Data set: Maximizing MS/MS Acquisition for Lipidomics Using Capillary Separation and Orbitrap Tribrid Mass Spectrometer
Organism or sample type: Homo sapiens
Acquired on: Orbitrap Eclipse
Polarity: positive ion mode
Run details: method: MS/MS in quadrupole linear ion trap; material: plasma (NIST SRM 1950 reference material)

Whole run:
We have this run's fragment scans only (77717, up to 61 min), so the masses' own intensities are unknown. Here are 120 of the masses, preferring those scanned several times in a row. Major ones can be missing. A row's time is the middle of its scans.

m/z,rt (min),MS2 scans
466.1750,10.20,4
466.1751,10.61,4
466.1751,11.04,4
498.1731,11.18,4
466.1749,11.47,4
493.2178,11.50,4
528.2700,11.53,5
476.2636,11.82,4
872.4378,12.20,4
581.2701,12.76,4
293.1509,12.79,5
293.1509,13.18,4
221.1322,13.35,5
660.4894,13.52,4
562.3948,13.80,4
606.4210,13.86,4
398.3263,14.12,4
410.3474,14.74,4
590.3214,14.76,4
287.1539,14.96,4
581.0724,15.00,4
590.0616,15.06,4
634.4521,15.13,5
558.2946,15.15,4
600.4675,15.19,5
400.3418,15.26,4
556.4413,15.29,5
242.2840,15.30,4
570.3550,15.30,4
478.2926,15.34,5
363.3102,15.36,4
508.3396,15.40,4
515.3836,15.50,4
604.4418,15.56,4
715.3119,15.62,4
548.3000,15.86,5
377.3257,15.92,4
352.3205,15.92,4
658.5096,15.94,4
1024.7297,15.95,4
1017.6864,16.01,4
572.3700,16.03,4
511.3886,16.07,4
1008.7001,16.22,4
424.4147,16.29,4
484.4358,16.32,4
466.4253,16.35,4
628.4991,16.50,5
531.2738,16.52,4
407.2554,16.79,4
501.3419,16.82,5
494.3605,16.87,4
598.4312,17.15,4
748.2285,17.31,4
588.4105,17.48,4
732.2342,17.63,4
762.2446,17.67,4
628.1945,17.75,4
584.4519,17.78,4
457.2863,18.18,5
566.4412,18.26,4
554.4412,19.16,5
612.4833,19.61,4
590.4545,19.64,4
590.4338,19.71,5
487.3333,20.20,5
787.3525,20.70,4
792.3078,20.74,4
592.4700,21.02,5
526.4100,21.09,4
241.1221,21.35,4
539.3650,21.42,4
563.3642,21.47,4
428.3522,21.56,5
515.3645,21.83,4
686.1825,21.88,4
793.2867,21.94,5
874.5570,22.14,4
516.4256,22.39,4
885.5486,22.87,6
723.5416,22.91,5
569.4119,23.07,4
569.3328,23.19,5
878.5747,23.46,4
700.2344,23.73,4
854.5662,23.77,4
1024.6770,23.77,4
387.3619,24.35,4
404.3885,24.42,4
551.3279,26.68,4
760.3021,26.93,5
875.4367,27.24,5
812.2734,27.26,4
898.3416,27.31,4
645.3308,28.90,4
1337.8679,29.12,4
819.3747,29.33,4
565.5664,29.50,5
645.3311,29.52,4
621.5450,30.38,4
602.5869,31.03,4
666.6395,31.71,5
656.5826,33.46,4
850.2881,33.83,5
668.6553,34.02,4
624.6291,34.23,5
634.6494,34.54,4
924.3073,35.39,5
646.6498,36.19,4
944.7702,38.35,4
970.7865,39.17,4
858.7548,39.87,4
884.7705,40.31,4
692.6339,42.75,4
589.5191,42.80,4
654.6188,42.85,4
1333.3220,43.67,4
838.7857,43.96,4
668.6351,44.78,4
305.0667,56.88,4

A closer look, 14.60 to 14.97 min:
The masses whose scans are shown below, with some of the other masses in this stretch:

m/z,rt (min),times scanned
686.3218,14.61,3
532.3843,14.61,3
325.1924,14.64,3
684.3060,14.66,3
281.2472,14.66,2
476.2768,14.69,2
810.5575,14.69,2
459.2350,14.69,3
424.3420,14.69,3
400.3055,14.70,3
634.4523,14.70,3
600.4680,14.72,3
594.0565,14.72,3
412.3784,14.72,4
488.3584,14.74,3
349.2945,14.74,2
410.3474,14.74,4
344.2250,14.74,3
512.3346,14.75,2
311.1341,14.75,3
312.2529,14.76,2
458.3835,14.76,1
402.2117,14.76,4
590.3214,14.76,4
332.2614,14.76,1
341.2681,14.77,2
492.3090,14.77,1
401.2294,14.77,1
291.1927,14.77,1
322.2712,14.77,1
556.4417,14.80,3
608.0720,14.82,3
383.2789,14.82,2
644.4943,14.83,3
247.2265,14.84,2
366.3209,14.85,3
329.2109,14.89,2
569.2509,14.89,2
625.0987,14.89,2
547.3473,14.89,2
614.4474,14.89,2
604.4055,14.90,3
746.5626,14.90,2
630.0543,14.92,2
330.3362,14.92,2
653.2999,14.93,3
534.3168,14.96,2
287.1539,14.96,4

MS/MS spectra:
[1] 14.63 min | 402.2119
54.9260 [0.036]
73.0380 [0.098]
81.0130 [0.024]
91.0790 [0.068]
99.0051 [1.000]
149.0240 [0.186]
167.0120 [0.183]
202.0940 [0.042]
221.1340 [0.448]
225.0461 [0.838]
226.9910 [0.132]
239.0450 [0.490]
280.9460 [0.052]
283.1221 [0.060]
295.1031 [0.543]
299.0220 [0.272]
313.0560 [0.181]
Best ion formula, uncertain: C19H32NO8+. This scan alone may not settle the call. Much of the strong signal is not assigned to this ion.

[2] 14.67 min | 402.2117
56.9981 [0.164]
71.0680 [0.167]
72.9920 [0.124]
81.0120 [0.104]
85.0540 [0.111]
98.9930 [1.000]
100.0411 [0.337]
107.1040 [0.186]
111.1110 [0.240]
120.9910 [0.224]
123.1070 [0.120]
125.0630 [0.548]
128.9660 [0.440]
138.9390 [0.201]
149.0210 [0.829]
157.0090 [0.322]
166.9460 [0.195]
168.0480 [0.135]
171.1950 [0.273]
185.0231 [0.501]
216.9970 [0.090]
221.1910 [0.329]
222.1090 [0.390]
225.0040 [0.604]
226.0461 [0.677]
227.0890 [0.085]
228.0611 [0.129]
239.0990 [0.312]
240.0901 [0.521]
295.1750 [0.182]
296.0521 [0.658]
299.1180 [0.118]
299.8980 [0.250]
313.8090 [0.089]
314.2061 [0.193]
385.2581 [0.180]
Best ion formula, uncertain: C19H32NO8+. This scan alone may not settle the call. Much of the strong signal is not assigned to this ion.

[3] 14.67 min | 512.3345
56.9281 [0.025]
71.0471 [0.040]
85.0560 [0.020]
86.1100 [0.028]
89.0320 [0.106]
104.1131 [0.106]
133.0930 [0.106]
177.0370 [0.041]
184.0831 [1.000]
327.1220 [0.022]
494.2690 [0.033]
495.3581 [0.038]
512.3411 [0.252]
Ion formula C24H51NO8P+; adduct and structure open. This scan alone may not settle the call.

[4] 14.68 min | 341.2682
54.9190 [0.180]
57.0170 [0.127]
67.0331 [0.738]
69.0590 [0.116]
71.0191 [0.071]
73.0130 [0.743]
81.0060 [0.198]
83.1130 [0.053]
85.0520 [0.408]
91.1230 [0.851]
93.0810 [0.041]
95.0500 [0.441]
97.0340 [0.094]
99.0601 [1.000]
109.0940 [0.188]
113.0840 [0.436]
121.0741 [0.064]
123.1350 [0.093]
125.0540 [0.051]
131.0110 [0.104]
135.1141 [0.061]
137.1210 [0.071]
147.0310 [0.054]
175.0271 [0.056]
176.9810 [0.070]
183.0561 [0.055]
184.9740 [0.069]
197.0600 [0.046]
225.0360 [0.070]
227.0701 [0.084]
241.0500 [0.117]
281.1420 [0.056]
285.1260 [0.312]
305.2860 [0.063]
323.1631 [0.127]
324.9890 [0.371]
Best ion formula, uncertain: C20H37O4+. This scan alone may not settle the call. Much of the strong signal is not assigned to this ion.

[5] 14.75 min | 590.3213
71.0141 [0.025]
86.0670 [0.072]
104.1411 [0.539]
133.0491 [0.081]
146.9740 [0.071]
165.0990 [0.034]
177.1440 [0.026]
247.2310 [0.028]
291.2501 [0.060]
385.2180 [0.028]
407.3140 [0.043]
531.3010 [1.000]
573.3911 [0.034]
Best ion formula, uncertain: C30H50NNaO7P+. This scan alone may not settle the call. Much of the strong signal is not assigned to this ion.

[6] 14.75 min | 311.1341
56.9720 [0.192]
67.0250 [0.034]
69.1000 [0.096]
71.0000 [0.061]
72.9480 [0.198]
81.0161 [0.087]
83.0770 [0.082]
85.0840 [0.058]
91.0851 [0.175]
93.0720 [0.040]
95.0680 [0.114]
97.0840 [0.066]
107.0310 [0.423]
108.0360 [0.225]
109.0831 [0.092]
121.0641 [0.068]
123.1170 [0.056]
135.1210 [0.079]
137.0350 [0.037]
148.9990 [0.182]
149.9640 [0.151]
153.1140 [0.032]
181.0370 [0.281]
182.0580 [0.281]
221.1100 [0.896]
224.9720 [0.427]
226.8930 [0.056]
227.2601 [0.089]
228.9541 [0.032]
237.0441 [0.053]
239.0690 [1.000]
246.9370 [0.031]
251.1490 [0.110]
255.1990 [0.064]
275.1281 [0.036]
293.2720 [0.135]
Likely siloxane background ion. This scan alone may not settle the call. (p = 0.93)

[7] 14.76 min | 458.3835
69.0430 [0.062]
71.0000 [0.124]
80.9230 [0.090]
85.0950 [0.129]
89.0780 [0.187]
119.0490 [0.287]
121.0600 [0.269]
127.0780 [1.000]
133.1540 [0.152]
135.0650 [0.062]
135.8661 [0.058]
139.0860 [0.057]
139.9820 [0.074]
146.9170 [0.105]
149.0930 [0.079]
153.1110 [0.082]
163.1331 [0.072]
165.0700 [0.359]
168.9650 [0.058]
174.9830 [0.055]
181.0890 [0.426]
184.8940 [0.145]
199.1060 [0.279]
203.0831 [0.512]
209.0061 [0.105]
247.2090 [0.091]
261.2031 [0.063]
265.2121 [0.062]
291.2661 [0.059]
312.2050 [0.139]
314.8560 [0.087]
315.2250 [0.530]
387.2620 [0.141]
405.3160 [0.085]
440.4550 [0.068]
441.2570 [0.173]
No confident formula. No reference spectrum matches.

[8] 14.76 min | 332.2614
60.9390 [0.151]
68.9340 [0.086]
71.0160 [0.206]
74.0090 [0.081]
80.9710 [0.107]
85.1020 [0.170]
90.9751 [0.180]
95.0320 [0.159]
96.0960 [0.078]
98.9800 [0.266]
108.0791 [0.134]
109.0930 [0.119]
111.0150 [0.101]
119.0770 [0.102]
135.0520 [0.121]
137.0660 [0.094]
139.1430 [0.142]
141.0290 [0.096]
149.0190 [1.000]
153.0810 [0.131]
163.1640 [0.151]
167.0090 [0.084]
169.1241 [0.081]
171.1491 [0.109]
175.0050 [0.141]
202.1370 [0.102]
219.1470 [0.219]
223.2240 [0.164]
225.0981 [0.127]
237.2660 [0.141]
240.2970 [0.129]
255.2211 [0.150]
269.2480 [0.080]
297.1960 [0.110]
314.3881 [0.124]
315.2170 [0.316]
No confident formula. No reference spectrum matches.

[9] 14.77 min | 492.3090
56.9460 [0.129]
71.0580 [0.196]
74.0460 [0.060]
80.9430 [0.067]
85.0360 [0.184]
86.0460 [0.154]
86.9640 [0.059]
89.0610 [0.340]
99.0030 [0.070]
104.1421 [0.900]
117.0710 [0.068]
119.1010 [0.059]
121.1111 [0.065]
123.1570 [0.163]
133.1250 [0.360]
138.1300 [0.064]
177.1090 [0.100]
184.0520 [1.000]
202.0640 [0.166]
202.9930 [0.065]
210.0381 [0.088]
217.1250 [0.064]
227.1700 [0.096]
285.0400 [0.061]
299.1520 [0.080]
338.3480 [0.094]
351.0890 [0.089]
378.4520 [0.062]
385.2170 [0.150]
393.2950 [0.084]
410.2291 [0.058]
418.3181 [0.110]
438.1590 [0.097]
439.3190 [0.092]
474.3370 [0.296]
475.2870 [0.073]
Best ion formula, uncertain: C24H47NO7P+. This ion alone may not settle the call.

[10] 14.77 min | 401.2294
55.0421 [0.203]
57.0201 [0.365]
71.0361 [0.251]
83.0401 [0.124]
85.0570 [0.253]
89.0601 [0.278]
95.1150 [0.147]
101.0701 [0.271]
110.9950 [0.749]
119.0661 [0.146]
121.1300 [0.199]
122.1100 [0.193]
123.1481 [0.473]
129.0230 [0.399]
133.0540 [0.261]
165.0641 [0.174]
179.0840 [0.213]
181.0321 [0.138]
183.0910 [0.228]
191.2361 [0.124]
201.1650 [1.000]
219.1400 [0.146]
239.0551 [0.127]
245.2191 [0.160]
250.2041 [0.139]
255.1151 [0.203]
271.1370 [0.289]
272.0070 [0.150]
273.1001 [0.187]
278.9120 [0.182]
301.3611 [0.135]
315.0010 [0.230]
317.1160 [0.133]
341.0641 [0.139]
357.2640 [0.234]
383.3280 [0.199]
No confident formula. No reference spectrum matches.

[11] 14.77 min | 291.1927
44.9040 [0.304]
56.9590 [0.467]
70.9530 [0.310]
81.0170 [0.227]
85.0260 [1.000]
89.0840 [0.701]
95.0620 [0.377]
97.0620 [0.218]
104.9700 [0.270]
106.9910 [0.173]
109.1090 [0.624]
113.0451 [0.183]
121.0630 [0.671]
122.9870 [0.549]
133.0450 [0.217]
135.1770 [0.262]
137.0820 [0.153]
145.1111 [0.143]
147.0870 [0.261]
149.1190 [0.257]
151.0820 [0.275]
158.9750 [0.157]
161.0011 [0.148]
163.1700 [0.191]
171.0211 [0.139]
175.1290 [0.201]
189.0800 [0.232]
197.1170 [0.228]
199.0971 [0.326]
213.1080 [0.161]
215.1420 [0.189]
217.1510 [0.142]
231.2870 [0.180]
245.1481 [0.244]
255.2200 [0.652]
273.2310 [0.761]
No confident formula. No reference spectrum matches.

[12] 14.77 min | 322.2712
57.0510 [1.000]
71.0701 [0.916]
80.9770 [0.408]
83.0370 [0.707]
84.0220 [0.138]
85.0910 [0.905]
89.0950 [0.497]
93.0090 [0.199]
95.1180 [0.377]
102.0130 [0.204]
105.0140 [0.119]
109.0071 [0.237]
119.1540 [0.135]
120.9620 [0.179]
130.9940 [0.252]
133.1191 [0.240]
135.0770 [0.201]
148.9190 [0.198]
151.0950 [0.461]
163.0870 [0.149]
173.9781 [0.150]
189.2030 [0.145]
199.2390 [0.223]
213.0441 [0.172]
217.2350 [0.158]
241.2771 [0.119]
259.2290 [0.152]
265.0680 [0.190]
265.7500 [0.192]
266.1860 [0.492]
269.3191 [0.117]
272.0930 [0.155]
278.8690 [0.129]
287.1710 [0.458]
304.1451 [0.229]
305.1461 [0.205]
Best ion formula, uncertain: C18H37NNaO2+. This ion alone may not settle the call.

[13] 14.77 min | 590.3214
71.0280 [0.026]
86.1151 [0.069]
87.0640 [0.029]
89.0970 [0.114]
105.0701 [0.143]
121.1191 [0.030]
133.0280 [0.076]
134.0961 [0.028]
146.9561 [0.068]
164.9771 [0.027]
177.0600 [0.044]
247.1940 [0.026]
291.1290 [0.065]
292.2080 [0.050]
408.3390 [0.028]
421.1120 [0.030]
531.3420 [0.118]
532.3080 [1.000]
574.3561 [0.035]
Best ion formula, uncertain: C30H50NNaO7P+. This scan alone may not settle the call. Much of the strong signal is not assigned to this ion.

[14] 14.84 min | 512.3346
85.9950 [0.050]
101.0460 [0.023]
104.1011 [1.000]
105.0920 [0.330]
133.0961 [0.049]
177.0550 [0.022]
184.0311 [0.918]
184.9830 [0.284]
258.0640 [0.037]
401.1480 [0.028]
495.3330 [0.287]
Ion formula C24H51NO8P+; adduct and structure open. This scan alone may not settle the call.

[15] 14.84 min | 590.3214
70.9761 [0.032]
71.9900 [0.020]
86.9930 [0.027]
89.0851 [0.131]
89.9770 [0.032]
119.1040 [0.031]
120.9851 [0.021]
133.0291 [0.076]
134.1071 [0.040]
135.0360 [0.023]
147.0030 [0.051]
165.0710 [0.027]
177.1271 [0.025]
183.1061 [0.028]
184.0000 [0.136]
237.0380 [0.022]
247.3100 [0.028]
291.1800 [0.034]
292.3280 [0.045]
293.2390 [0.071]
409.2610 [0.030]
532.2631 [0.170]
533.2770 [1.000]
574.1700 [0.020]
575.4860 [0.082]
Best ion formula, uncertain: C30H50NNaO7P+. This scan alone may not settle the call. Much of the strong signal is not assigned to this ion.

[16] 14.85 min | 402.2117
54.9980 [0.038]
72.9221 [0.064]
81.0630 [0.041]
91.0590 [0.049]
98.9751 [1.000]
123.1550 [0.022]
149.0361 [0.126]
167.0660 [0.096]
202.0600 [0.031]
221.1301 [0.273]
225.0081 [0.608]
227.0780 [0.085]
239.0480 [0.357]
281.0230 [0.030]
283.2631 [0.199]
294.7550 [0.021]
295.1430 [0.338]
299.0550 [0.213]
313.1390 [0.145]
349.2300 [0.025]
Likely siloxane background ion. This scan alone may not settle the call. (p = 0.93)

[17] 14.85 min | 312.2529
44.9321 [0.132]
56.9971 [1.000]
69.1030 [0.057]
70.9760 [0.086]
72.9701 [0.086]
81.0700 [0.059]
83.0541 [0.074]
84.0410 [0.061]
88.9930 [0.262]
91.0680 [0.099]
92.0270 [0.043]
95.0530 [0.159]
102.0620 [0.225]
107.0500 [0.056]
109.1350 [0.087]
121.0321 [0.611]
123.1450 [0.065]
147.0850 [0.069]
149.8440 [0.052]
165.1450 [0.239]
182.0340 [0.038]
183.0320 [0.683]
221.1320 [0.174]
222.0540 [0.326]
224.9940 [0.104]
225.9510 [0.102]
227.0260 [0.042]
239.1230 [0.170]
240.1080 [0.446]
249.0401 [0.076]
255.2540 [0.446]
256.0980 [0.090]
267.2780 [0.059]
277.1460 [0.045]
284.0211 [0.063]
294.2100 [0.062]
No confident formula. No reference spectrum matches.

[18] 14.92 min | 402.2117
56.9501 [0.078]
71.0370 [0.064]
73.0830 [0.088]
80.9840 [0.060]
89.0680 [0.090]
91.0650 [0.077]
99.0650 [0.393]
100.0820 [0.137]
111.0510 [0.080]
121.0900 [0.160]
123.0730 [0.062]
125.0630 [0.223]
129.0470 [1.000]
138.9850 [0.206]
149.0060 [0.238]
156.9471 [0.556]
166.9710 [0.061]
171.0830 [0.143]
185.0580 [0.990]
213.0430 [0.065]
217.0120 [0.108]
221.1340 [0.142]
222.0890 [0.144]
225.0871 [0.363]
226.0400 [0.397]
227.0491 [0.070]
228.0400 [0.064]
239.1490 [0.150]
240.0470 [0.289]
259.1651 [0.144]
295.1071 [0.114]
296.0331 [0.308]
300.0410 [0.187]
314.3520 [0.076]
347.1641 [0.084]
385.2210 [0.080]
Likely siloxane background ion. This scan alone may not settle the call. (p = 0.93)

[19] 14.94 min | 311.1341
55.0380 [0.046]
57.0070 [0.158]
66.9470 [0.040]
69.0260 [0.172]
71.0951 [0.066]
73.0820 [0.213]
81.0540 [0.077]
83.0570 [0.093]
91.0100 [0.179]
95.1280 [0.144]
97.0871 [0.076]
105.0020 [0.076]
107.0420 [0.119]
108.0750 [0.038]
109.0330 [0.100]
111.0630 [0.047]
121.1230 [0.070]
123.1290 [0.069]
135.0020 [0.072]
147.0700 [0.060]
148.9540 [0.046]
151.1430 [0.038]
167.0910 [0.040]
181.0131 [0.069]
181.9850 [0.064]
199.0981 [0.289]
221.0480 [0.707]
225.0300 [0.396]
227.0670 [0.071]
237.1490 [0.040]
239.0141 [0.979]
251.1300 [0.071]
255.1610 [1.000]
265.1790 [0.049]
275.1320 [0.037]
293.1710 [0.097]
Likely metal adduct ion. This scan alone may not settle the call. (p = 0.85)

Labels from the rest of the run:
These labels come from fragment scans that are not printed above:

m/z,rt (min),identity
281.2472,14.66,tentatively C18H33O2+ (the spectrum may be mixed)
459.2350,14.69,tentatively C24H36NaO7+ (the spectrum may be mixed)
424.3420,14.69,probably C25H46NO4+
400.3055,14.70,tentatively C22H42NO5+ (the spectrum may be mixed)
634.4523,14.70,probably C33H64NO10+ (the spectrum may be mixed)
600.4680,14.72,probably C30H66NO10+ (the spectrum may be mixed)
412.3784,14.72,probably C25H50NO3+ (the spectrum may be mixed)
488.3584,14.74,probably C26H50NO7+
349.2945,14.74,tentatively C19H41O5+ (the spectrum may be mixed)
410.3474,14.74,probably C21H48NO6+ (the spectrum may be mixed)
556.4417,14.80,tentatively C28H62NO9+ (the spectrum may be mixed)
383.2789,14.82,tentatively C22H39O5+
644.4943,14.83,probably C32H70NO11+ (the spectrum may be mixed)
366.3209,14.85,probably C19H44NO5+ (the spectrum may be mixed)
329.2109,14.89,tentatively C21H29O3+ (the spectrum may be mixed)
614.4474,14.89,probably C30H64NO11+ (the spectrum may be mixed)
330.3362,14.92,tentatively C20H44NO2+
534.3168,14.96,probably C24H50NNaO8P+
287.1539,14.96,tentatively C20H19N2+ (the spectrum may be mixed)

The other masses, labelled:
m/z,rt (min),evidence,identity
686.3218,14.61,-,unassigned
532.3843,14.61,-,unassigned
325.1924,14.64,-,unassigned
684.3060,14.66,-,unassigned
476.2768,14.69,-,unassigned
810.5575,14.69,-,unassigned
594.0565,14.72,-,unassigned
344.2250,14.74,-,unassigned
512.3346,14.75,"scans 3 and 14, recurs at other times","probably C24H51NO8P+ (perhaps background, or a peak's tail)"
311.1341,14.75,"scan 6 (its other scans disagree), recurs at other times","probably a siloxane background ion (perhaps background, or a peak's tail)"
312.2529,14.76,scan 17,unassigned
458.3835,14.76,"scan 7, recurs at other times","unassigned (perhaps background, or a peak's tail)"
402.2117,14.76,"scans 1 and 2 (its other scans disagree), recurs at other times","tentatively C19H32NO8+ (the spectrum may be mixed) (perhaps background, or a peak's tail)"
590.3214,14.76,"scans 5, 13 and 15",tentatively C30H50NNaO7P+ (the spectrum may be mixed)
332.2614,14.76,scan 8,unassigned
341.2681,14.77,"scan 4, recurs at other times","tentatively C20H37O4+ (the spectrum may be mixed) (perhaps background, or a peak's tail)"
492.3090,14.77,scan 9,tentatively C24H47NO7P+
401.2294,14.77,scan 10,unassigned
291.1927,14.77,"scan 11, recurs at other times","unassigned (perhaps background, or a peak's tail)"
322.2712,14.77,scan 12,tentatively C18H37NNaO2+
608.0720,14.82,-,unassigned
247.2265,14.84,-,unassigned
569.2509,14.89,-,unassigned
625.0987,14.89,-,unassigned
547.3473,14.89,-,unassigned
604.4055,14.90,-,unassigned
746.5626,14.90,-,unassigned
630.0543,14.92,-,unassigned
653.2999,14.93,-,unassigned